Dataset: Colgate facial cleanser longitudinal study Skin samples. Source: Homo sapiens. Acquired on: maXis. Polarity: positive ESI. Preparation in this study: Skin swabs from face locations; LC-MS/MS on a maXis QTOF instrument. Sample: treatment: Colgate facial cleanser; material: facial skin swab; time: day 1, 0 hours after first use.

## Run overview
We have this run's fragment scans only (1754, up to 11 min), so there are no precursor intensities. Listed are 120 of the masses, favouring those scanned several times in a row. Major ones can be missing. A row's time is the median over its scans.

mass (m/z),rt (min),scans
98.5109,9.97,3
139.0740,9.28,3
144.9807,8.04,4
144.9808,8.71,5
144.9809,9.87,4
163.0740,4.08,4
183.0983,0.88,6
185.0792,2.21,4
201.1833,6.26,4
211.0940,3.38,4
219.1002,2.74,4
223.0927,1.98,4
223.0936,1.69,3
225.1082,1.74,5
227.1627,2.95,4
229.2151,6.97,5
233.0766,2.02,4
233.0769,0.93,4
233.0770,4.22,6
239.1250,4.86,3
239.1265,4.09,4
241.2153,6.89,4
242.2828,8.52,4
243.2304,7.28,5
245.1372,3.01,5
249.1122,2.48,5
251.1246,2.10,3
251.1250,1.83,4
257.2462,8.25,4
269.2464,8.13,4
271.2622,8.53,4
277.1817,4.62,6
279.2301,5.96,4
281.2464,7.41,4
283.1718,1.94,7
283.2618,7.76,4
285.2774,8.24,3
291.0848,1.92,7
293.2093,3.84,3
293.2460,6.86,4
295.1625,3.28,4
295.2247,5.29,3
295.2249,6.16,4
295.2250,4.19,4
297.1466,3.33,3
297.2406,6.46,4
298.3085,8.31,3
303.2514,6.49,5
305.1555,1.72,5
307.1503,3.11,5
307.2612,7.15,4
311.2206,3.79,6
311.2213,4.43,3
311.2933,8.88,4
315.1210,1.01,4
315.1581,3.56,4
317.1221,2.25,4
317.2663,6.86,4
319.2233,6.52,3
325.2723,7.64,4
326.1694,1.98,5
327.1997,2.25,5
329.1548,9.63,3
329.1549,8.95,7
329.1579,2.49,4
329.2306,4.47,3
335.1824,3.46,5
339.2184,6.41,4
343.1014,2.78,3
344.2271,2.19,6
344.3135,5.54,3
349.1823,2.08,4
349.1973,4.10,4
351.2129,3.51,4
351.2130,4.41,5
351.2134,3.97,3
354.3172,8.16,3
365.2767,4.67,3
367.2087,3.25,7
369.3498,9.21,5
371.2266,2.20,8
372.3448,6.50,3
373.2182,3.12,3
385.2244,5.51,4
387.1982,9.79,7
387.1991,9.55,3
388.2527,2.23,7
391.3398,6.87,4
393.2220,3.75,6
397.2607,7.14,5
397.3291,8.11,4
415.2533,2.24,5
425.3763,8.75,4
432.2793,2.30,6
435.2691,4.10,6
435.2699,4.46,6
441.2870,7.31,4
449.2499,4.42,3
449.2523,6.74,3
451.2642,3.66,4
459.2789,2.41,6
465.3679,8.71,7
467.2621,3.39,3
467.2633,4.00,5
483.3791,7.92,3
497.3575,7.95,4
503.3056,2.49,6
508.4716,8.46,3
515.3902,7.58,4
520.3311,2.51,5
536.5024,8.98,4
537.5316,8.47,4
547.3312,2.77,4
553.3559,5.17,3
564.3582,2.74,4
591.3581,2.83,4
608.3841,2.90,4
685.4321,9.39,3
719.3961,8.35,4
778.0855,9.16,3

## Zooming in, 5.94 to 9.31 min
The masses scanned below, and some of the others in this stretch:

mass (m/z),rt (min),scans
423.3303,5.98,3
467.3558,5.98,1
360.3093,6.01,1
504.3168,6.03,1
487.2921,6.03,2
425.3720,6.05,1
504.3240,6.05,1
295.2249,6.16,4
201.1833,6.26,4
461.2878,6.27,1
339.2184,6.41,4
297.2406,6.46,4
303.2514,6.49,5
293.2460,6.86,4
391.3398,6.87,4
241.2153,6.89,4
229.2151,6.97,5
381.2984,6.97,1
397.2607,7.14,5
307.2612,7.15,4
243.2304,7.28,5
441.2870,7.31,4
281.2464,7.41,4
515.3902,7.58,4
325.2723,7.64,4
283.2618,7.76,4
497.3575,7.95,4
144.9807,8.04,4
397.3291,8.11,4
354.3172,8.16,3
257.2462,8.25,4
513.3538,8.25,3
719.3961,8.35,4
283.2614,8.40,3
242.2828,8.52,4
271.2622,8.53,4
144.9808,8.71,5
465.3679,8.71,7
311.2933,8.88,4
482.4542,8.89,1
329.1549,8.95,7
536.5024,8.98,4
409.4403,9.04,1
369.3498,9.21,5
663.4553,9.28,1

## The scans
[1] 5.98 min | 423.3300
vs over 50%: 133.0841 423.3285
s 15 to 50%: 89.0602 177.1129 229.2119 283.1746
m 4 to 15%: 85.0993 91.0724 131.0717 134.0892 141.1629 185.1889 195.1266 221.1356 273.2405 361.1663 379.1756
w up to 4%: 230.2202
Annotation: Best ion formula, uncertain: C22H47O7+. This scan alone may not settle the call.

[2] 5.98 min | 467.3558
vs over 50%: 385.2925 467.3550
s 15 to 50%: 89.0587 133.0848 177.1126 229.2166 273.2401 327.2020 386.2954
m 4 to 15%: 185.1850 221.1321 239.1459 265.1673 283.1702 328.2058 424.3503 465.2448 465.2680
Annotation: Likely formula C24H50O8 ([M+H]+, ion C24H51O8+). Estimated probability 0.89. Class: Organooxygen compounds.
Structure candidates for C24H50O8 [M+H]+, most likely first: CCCCCCCCCCOCCOCCOCCOCCOCCOCCOCCO, p=0.48 | CC(C)CCCCCCCOCCOCCOCCOCCOCCOCCOCCO, p=0.05 | something else, p=0.47
Peaks: 89.0587 = C4H9O2+ | 133.0848 = C6H13O3+ | 177.1126 = C8H17O4+ | 229.2166 = C14H29O2+ | 273.2401 = C16H33O3+ | 327.2020 = C14H31O8+ | 385.2925 = C22H41O5+ | 467.3550 = C24H51O8+ precursor

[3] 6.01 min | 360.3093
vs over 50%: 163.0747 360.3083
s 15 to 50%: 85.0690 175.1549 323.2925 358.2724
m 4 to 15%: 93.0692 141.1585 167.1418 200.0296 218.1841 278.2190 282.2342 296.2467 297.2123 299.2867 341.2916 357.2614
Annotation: Best ion formula, uncertain: C20H42NO4+. This scan alone may not settle the call.

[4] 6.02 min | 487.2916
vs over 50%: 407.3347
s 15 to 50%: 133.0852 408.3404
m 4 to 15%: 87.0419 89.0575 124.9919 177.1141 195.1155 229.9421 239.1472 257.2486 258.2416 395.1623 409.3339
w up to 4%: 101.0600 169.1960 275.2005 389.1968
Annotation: Best ion formula, uncertain: C22H47O9S+. Another ion of the same compound would help confirm this. Estimated probability 0.62.
Peaks: 133.0852 = C6H13O3+ | 195.1155 = C15H15+ | 257.2486 = C16H33O2+ | 407.3347 = C22H47O6+

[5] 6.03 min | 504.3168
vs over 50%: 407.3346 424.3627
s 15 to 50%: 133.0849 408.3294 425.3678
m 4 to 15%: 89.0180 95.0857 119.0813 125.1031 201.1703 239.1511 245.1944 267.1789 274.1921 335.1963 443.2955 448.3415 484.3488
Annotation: Tentatively C12-alkyl-5-ethoxy-sulfate, CCCCCCCCCCCCOCCOCCOCCOCCOCCOS(=O)(=O)O or a related isomer (C22H46O9S, [M+NH4]+). This scan alone may not settle the call. Estimated probability 0.56.
Peaks: 95.0857 = C7H11+ | 133.0849 = C6H13O3+ | 245.1944 = C14H29OS+ | 407.3346 = C22H47O6+ | 408.3294 = C21H46NO6+

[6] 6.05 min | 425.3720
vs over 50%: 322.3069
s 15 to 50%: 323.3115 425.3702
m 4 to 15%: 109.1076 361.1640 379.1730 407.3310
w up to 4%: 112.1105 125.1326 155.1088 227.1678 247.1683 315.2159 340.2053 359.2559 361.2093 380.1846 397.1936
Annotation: Likely formula C25H48N2O3 ([M+H]+, ion C25H49N2O3+). Much of the strong signal is not assigned to this ion.

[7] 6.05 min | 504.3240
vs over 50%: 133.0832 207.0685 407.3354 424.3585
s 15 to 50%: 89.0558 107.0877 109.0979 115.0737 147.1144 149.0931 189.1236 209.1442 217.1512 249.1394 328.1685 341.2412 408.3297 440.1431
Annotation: Neutral losses: HPO3 to 424.3585.

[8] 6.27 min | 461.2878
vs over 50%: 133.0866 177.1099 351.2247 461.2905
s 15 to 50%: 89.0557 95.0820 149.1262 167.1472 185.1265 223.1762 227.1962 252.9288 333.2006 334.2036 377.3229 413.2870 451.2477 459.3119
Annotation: Best ion formula, uncertain: C25H42NaO6+. This spectrum alone may not be enough to confirm it. Much of the strong signal is not assigned to this ion.

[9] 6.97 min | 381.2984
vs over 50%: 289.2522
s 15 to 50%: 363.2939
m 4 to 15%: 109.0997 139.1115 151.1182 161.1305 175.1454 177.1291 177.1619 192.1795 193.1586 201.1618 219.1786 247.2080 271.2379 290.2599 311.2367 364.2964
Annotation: Composition C23H41O4+; not identified further. Estimated probability 0.96.
Peaks: 109.0997 = C8H13+ | 139.1115 = C9H15O+ | 193.1586 = C13H21O+ | 201.1618 = C15H21+ | 289.2522 = C20H33O+ | 311.2367 = C22H31O+

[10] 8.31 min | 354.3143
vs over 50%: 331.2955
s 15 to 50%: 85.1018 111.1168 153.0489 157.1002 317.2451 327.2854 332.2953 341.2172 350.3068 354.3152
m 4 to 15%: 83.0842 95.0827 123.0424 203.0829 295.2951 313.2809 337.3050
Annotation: Fragments with one fitting formula: 111.1168 C8H15+, 85.1018 C6H13+, 83.0842 C6H11+.

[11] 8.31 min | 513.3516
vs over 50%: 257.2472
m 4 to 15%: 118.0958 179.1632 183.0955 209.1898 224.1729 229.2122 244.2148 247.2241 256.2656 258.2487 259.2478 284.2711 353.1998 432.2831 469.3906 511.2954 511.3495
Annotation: Best ion formula, uncertain: C30H50NaO5+. Another ion of the same compound would help confirm this. Estimated probability 0.59.
Peaks: 209.1898 = C14H25O+ | 257.2472 = C16H33O2+

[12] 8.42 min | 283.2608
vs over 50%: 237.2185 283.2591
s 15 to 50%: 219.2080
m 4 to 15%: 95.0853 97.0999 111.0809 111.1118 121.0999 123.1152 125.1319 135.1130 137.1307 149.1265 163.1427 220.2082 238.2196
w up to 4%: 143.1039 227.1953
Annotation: Neutral losses: C2H6O to 237.2185. Fragments with one fitting formula: 125.1319 C9H17+, 97.0999 C7H13+, 95.0853 C7H11+.

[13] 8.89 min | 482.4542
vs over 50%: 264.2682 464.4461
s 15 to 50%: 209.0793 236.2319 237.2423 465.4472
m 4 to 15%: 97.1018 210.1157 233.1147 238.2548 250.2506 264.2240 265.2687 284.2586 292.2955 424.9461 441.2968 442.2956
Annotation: ceramide; Cer 18:1;O2/12:0; C30H59NO3; [M+H]+.
Peaks: 97.1018 = C7H13+ | 250.2506 = C17H32N+ | 264.2682 = C18H34N+ | 284.2586 = C17H34NO2+ | 464.4461 = C30H58NO2+

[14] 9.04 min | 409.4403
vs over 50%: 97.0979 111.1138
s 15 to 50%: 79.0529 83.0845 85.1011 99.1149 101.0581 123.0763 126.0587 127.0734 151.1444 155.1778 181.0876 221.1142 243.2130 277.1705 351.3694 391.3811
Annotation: Best ion formula, uncertain: C28H57O+. Much of the strong signal is not assigned to this ion.

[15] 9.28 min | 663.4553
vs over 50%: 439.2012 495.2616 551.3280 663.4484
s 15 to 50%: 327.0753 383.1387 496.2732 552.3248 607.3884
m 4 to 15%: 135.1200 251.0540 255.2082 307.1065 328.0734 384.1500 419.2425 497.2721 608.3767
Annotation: Composition C42H64O4P+; not identified further. Estimated probability 0.95. Class: Organic phosphoric acids and derivatives.
Peaks: 255.2082 = C19H27+ | 307.1065 = C16H20O4P+ | 327.0753 = C18H16O4P+ | 383.1387 = C22H24O4P+ | 439.2012 = C26H32O4P+ | 495.2616 = C30H40O4P+ | 551.3280 = C34H48O4P+ | 607.3884 = C38H56O4P+ | 663.4484 = C42H64O4P+ precursor

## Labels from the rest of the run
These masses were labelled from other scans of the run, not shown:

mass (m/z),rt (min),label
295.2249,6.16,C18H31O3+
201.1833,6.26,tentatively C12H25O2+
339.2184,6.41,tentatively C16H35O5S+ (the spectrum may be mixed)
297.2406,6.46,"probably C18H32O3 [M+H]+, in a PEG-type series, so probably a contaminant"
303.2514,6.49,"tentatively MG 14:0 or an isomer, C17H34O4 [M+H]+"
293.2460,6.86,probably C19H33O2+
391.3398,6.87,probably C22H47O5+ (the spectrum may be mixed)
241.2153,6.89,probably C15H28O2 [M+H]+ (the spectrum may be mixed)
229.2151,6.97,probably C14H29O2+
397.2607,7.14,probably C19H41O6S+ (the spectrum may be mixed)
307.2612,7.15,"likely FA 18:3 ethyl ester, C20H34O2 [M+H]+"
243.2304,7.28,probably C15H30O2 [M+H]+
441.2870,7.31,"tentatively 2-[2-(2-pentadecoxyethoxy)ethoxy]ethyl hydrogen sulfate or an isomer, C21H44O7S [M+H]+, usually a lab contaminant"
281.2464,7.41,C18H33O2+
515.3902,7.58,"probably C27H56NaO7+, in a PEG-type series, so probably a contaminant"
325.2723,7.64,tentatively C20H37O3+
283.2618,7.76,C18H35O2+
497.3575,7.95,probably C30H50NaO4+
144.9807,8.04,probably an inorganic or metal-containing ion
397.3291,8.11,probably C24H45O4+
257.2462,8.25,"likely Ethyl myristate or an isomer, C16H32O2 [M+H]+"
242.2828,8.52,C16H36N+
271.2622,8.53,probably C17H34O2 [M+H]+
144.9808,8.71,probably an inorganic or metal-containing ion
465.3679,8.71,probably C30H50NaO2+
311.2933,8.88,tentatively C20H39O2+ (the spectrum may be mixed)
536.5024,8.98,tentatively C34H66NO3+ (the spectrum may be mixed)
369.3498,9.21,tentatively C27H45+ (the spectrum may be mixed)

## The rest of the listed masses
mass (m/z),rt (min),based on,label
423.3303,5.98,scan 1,"tentatively C22H47O7+, in a PEG-type series, so probably a contaminant"
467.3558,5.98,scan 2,"probably C24H50O8 [M+H]+, in a PEG-type series, so probably a contaminant"
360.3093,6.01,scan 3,tentatively C20H42NO4+
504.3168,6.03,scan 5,"tentatively C12-alkyl-5-ethoxy-sulfate or an isomer, C22H46O9S [M+NH4]+, usually a lab contaminant"
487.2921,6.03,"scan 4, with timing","probably [M+H]+ of the molecule that gives 504.3168 (tentatively C12-alkyl-5-ethoxy-sulfate or an isomer), usually a lab contaminant"
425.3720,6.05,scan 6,probably C25H48N2O3 [M+H]+ (the spectrum may be mixed)
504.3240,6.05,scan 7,unassigned
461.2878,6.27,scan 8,tentatively C25H42NaO6+ (the spectrum may be mixed)
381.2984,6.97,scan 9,C23H41O4+
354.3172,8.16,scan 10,unassigned
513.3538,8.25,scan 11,tentatively C30H50NaO5+
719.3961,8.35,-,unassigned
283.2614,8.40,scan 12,unassigned
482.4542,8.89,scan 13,"Cer 18:1;O2/12:0, C30H59NO3 [M+H]+"
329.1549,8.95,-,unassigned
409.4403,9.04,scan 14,tentatively C28H57O+ (the spectrum may be mixed)
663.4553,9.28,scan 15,C42H64O4P+

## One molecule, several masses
- At 6.03 min, 2 masses probably come from one molecule, tentatively C12-alkyl-5-ethoxy-sulfate or an isomer (C22H46O9S), usually a lab contaminant: 504.3168 [M+NH4]+ and 487.2921 [M+H]+.